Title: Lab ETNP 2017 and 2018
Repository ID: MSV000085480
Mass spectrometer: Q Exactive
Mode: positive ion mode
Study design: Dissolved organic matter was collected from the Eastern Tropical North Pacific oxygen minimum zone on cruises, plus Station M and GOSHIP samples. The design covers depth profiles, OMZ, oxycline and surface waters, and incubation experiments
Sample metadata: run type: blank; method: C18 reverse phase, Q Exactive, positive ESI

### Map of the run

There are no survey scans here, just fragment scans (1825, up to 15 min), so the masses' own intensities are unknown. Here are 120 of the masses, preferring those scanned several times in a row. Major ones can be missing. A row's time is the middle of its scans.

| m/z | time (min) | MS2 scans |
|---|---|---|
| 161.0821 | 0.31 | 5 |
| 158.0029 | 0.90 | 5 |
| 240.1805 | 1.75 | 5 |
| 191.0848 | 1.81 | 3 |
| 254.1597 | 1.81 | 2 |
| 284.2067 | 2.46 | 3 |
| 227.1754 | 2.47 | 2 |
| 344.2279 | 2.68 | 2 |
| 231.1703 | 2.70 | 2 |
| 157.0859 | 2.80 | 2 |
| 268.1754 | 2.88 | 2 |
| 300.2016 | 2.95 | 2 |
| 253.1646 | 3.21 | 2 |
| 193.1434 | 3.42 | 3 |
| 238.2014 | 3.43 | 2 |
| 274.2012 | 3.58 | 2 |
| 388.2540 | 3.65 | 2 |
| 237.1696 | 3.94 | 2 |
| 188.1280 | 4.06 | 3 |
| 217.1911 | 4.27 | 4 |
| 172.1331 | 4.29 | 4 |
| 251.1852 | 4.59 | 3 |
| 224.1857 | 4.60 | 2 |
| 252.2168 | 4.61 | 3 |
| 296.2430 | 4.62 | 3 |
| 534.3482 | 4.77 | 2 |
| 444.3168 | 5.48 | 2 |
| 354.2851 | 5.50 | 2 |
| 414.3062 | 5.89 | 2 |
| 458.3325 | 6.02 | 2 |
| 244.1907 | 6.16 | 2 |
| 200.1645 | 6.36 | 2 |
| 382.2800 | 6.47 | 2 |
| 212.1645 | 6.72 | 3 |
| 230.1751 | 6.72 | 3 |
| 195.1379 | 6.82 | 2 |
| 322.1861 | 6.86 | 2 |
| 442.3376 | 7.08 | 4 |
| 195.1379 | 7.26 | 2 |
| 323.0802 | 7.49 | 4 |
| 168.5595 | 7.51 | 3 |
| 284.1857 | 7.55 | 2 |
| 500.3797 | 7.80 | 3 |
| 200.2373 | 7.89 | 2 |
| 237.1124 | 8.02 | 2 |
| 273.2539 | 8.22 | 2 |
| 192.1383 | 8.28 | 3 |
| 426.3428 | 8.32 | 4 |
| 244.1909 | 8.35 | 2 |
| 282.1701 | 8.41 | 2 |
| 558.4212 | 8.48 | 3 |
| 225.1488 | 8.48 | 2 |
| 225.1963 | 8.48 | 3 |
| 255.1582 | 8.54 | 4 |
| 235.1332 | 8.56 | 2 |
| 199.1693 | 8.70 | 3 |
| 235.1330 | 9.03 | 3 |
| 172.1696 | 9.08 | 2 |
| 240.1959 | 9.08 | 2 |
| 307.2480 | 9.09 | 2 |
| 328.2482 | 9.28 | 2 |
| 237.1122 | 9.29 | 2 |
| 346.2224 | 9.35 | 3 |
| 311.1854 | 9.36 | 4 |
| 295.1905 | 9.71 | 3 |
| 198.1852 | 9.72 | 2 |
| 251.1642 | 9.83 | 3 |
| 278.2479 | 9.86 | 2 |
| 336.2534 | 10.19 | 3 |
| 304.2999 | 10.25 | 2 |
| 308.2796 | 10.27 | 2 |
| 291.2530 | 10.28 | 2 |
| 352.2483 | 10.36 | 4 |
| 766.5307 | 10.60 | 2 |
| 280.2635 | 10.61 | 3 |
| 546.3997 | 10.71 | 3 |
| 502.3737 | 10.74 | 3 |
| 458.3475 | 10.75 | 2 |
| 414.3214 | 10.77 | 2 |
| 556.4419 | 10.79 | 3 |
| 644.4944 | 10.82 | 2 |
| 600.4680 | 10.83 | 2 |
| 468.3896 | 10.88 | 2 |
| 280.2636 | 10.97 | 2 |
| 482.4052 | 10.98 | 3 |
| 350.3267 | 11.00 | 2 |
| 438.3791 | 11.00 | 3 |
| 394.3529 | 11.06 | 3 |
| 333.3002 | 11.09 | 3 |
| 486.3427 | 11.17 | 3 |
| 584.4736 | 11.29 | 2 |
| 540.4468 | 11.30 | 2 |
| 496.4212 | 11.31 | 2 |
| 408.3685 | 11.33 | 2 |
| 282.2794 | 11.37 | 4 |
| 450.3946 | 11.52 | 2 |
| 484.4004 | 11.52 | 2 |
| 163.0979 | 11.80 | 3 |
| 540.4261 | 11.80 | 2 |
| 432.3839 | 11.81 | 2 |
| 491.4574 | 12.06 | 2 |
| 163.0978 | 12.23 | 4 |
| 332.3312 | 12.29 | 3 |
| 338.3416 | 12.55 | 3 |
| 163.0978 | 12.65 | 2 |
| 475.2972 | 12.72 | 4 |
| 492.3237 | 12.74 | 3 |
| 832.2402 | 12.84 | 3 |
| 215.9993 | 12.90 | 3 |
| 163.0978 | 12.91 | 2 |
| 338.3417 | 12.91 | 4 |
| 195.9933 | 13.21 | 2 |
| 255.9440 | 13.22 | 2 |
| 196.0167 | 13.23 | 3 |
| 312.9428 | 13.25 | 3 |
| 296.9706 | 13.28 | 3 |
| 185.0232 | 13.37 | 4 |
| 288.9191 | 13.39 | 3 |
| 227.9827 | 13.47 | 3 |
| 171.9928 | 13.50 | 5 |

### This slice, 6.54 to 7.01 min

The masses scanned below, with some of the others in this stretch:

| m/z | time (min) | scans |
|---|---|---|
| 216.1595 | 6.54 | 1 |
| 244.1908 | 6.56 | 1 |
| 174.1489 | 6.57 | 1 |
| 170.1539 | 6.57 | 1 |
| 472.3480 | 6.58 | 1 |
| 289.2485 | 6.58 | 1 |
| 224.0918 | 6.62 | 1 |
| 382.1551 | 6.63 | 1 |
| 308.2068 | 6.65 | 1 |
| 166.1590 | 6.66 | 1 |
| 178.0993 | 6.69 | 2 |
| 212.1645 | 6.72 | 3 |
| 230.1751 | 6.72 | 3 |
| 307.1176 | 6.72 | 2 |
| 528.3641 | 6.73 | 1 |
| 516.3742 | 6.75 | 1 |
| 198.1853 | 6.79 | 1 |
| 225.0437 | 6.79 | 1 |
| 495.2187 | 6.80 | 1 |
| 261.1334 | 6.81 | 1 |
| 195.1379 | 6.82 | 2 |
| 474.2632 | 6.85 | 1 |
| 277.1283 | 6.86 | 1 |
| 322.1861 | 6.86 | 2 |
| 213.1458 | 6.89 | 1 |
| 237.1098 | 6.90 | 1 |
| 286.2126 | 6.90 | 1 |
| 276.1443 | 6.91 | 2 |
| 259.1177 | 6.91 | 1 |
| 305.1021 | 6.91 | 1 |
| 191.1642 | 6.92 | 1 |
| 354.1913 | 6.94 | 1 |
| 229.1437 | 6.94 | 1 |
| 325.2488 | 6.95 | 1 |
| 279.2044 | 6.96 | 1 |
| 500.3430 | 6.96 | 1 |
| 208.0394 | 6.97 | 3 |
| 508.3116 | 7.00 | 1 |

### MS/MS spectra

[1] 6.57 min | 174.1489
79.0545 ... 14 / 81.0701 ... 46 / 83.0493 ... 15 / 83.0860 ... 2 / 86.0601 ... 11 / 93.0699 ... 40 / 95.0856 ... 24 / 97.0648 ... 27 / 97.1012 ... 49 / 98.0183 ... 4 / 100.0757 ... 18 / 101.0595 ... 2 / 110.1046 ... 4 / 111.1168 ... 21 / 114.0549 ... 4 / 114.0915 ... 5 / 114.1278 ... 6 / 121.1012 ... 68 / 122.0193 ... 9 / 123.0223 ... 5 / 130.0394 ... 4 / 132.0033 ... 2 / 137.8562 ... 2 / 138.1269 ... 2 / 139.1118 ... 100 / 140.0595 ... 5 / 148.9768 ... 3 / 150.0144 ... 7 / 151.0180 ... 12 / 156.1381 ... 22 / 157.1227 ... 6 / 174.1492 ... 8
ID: Composition C9H20NO2+; not identified further. Likely class: Fatty Acyls.
Fragment ions:
  174.1492: C9H20NO2+ (precursor)
  157.1227: C9H17O2+ (loss of NH3)
  156.1381: C9H18NO+ (loss of H2O)
  139.1118: C9H15O+ (loss of H2O + NH3)
  121.1012: C9H13+ (loss of 2 H2O + NH3)
  114.1278: C7H16N+ (loss of C2H4O2)
  114.0915: C6H12NO+ (loss of C3H8O)
  111.1168: C8H15+ (loss of CH5NO2)
  100.0757: C5H10NO+ (loss of C4H10O)
  97.1012: C7H13+ (loss of C2H7NO2)
  97.0648: C6H9O+
  95.0856: C7H11+
  93.0699: C7H9+
  86.0601: C4H8NO+ (loss of C5H12O)
  83.0493: C5H7O+
  81.0701: C6H9+
  79.0545: C6H7+

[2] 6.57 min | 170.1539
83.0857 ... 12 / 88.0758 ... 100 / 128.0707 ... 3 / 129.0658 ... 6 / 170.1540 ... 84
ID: Composition C10H20NO+; not identified further.
Fragment ions:
  170.1540: C10H20NO+ (precursor)
  88.0758: C4H10NO+ (loss of C6H10)
  83.0857: C6H11+ (loss of C4H9NO)

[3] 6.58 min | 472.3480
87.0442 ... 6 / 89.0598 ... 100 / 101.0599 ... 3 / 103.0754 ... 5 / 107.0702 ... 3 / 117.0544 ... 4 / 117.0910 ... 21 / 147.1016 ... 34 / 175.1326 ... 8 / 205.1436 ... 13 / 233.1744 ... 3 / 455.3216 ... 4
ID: C22H50NO9+; most likely C22H46O9 as [M+NH4]+. No structure assigned. Likely class: Organooxygen compounds.
Fragment ions:
  205.1436: C10H21O4+
  175.1326: C9H19O3+
  147.1016: C7H15O3+
  117.0910: C6H13O2+
  103.0754: C5H11O2+
  89.0598: C4H9O2+
  87.0442: C4H7O2+
Candidates for C22H46O9 [M+NH4]+, with the chance of each:
  CC(CO)OCC(C)OCC(C)OCC(C)OCC(C)OCC(C)OCCOCCO (in silico) (14%)
  other (86%)

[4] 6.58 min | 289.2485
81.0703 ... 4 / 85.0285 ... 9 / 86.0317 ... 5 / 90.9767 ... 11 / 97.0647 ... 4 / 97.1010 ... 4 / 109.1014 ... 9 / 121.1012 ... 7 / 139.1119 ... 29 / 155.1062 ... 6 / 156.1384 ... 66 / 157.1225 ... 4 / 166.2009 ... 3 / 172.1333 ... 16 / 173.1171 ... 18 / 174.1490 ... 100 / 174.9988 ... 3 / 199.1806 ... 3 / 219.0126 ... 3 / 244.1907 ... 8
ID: Best ion formula, uncertain: C15H33N2O3+.
Fragment ions:
  244.1907: C13H26NO3+ (loss of C2H7N)
  174.1490: C9H20NO2+ (loss of C6H13NO)
  173.1171: C9H17O3+ (loss of C6H16N2)
  172.1333: C9H18NO2+ (loss of C6H15NO)
  157.1225: C9H17O2+ (loss of C6H16N2O)
  156.1384: C9H18NO+ (loss of C6H15NO2)
  155.1062: C9H15O2+
  139.1119: C9H15O+
  121.1012: C9H13+
  109.1014: C8H13+
  97.0647: C6H9O+
  85.0285: C4H5O2+

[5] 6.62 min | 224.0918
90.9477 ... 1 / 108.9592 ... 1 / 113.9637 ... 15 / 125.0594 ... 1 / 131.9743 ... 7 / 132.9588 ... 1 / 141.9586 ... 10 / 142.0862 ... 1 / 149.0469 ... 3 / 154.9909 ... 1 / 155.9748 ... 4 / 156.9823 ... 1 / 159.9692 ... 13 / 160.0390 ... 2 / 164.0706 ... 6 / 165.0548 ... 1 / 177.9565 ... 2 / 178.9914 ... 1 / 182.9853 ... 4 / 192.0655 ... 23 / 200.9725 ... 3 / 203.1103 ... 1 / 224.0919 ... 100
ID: Composition C11H14NO4+; not identified further.

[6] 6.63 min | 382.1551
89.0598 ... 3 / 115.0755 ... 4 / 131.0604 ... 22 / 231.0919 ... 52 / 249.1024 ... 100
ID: Level 4: C24H19N3O2 | [M+H]+.
Fragment ions:
  249.1024: C16H13N2O+ (loss of C8H7NO)
  231.0919: C16H11N2+ (loss of C8H9NO2)
  131.0604: C8H7N2+

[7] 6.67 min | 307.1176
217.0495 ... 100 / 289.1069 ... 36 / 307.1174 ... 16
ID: C16H19O6+; most likely C16H18O6 as [M+H]+. No structure assigned.
Fragment ions:
  307.1174: C16H19O6+ (precursor)
  289.1069: C16H17O5+ (loss of H2O)
  217.0495: C12H9O4+ (loss of C4H10O2)

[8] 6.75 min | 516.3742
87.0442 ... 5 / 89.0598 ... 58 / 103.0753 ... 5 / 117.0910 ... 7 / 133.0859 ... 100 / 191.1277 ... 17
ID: Best ion formula, uncertain: C24H54NO10+. Likely class: Organooxygen compounds.
Fragment ions:
  191.1277: C9H19O4+
  133.0859: C6H13O3+
  117.0910: C6H13O2+
  103.0753: C5H11O2+
  89.0598: C4H9O2+
  87.0442: C4H7O2+
Candidates for C24H50O10 [M+NH4]+, with the chance of each:
  CC(CO)OCC(C)OCC(C)OCC(C)OCC(C)OCC(C)OCCOCCOCCO (in silico) (15%)
  other (85%)

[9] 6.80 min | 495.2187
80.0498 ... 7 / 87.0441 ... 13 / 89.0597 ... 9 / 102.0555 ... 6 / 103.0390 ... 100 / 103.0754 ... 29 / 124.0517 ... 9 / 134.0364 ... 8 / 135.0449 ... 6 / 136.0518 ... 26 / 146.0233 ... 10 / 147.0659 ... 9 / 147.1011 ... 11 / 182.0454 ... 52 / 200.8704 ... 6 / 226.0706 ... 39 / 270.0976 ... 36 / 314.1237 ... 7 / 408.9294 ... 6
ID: Low-mass fragments fit 103.0754 C5H11O2+, 103.0390 C4H7O3+, 102.0555 C4H8NO2+, 89.0597 C4H9O2+, 87.0441 C4H7O2+, 80.0498 C5H6N+. Formula: undetermined. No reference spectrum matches.

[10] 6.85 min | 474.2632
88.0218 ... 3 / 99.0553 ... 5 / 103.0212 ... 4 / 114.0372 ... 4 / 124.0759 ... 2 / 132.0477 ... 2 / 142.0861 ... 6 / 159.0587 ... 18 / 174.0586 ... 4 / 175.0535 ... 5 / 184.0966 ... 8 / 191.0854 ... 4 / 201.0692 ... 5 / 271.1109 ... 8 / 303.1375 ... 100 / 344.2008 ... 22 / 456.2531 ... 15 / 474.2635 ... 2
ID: Best ion formula, uncertain: C22H40N3O6S+.
Fragment ions:
  474.2635: C22H40N3O6S+ (precursor)
  456.2531: C22H38N3O5S+ (loss of H2O)
  344.2008: C16H30N3O3S+ (loss of C6H10O3)
  303.1375: C13H23N2O4S+ (loss of C9H17NO2)
  271.1109: C12H19N2O3S+
  184.0966: C9H14NO3+
  159.0587: C6H11N2OS+
  142.0861: C7H12NO2+
  99.0553: C4H7N2O+

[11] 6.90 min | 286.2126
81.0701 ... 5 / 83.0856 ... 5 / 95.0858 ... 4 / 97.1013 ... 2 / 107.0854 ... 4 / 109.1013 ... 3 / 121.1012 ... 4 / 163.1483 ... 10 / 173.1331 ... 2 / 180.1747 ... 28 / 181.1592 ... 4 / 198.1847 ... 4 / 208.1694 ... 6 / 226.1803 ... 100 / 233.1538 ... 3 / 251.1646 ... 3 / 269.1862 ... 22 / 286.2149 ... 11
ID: C14H28N3O3+; most likely C14H27N3O3 as [M+H]+. No structure assigned.
Fragment ions:
  286.2149: C14H28N3O3+ (precursor)
  269.1862: C14H25N2O3+ (loss of NH3)
  226.1803: C13H24NO2+ (loss of CH4N2O)
  208.1694: C13H22NO+ (loss of CH6N2O2)
  198.1847: C12H24NO+ (loss of C2H4N2O2)
  181.1592: C12H21O+ (loss of C2H7N3O2)
  180.1747: C12H22N+ (loss of C2H6N2O3)
  163.1483: C12H19+ (loss of C2H9N3O3)
  107.0854: C8H11+ (loss of C6H17N3O3)
  95.0858: C7H11+ (loss of C7H17N3O3)
  83.0856: C6H11+
  81.0701: C6H9+

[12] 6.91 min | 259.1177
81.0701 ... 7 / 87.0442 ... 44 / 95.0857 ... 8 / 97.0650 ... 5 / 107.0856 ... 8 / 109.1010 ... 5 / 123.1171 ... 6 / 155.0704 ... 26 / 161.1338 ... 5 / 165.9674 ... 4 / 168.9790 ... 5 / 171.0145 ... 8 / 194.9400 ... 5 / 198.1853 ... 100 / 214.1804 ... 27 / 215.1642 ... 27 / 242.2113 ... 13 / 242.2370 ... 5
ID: Composition C12H19O6+; not identified further. This ion alone may not settle the call. Much of the strong signal is not assigned to this ion.

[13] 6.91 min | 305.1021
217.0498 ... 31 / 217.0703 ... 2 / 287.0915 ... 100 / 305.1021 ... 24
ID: C16H17O6+; most likely C16H16O6 as [M+H]+. No structure assigned.
Fragment ions:
  305.1021: C16H17O6+ (precursor)
  287.0915: C16H15O5+ (loss of H2O)
  217.0498: C12H9O4+ (loss of C4H8O2)

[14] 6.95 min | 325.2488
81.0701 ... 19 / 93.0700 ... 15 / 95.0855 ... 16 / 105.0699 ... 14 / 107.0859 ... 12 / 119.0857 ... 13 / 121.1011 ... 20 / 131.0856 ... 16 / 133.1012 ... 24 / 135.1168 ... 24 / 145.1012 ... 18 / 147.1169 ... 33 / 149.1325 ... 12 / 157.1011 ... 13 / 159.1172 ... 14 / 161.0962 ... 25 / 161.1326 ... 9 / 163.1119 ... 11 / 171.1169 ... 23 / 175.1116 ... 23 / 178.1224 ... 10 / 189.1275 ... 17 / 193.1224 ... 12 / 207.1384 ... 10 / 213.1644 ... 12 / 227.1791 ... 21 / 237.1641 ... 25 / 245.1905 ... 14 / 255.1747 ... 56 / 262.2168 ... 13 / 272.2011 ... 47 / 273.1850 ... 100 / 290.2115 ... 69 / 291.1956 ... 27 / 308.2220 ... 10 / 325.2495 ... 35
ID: C18H33N2O3+; most likely C18H32N2O3 as [M+H]+. No structure assigned. This scan alone may not settle the call.
Fragment ions:
  325.2495: C18H33N2O3+ (precursor)
  308.2220: C18H30NO3+ (loss of NH3)
  290.2115: C18H28NO2+ (loss of H2O + NH3)
  272.2011: C18H26NO+ (loss of 2 H2O + NH3)
  262.2168: C17H28NO+ (loss of CH5NO2)
  245.1905: C17H25O+
  227.1791: C17H23+
  213.1644: C16H21+
  207.1384: C13H19O2+ (loss of C5H14N2O)
  193.1224: C12H17O2+ (loss of C6H16N2O)
  178.1224: C11H16NO+ (loss of C7H17NO2)
  175.1116: C12H15O+
  171.1169: C13H15+
  163.1119: C11H15O+ (loss of C7H18N2O2)
  161.1326: C12H17+ (loss of C6H16N2O3)
  161.0962: C11H13O+
  159.1172: C12H15+
  157.1011: C12H13+
  149.1325: C11H17+ (loss of C7H16N2O3)
  147.1169: C11H15+ (loss of C7H18N2O3)
  145.1012: C11H13+
  135.1168: C10H15+ (loss of C8H18N2O3)
  133.1012: C10H13+ (loss of C8H20N2O3)
  131.0856: C10H11+
  121.1011: C9H13+
  119.0857: C9H11+
  107.0859: C8H11+
  105.0699: C8H9+
  95.0855: C7H11+
  93.0700: C7H9+
  81.0701: C6H9+

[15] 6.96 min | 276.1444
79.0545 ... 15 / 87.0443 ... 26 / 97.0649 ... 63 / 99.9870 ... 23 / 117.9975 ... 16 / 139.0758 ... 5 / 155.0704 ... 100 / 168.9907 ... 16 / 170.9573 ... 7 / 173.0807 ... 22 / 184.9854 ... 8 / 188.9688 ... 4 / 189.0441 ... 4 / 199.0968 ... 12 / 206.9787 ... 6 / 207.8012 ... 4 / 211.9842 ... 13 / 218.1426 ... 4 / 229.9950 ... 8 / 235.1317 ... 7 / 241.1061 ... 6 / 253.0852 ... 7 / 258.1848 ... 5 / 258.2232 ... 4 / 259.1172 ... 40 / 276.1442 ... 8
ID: Best ion formula, uncertain: C12H22NO6+. This ion alone may not settle the call.
Fragment ions:
  276.1442: C12H22NO6+ (precursor)
  259.1172: C12H19O6+ (loss of NH3)
  199.0968: C10H15O4+ (loss of C2H7NO2)
  173.0807: C8H13O4+ (loss of C4H9NO2)
  155.0704: C8H11O3+ (loss of C4H11NO3)
  139.0758: C8H11O2+ (loss of C4H11NO4)
  97.0649: C6H9O+ (loss of C6H13NO5)
  87.0443: C4H7O2+ (loss of C8H15NO4)
  79.0545: C6H7+ (loss of C6H15NO6)

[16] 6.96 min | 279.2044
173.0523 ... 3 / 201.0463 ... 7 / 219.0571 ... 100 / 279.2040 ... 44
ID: Composition C14H28N2NaO2+; not identified further. This ion alone may not settle the call.

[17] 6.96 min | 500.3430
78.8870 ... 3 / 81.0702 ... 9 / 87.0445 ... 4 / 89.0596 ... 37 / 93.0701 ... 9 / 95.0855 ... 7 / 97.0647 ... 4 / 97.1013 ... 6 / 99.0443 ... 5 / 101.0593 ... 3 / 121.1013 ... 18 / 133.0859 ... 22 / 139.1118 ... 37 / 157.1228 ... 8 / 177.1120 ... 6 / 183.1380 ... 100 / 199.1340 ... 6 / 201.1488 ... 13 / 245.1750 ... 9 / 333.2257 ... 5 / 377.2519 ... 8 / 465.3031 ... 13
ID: C23H50NO10+; most likely C23H46O10 as [M+NH4]+. No structure assigned.
Fragment ions:
  245.1750: C13H25O4+
  201.1488: C11H21O3+
  183.1380: C11H19O2+
  177.1120: C8H17O4+
  157.1228: C9H17O2+
  139.1118: C9H15O+
  133.0859: C6H13O3+
  121.1013: C9H13+
  99.0443: C5H7O2+
  97.1013: C7H13+
  97.0647: C6H9O+
  95.0855: C7H11+
  93.0701: C7H9+
  89.0596: C4H9O2+
  81.0702: C6H9+

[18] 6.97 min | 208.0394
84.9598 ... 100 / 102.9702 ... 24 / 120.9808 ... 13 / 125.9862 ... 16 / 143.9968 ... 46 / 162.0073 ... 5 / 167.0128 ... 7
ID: Likely calcium adduct ion: CaC7H10N3O2+.

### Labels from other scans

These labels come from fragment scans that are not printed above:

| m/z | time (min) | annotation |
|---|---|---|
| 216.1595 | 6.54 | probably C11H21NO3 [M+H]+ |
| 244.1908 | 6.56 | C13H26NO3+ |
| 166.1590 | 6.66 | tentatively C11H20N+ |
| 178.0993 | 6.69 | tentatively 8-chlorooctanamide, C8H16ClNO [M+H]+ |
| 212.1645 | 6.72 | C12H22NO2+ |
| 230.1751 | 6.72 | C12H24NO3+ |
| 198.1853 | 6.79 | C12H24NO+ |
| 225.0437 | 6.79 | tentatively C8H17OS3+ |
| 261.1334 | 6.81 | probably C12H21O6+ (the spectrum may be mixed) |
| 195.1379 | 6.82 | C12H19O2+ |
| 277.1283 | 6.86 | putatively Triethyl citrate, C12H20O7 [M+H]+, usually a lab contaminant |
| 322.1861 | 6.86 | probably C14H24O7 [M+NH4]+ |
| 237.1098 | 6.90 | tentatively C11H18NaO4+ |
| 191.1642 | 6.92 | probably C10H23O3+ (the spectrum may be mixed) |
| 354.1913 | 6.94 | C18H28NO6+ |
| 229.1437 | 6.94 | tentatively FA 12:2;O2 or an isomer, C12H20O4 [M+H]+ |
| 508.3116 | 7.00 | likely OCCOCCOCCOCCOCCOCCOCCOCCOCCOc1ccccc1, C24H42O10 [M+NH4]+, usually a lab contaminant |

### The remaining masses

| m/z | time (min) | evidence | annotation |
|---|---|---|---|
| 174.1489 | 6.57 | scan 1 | C9H20NO2+ |
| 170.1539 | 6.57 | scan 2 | C10H20NO+ |
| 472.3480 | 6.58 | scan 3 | probably C22H46O9 [M+NH4]+ |
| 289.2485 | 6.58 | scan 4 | tentatively C15H33N2O3+ |
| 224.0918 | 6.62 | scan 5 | probably C11H14NO4+ |
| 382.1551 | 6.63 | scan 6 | probably C24H19N3O2 [M+H]+ |
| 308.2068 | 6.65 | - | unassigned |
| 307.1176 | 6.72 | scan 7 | probably C16H18O6 [M+H]+ |
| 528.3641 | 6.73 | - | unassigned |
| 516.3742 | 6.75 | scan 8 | tentatively C24H54NO10+ |
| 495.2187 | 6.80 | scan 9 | unassigned |
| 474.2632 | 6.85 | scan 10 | tentatively C22H40N3O6S+ |
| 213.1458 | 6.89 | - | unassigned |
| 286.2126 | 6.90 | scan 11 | probably C14H27N3O3 [M+H]+ |
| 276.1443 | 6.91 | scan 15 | tentatively C12H22NO6+ |
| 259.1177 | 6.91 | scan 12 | probably C12H19O6+ (the spectrum may be mixed) |
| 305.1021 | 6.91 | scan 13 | probably C16H16O6 [M+H]+ |
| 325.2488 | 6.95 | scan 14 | probably C18H32N2O3 [M+H]+ |
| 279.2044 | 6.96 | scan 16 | probably C14H28N2NaO2+ |
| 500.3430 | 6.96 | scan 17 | probably C23H46O10 [M+NH4]+ |
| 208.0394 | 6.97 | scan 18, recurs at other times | probably a calcium adduct ion (perhaps background, or a peak's tail) |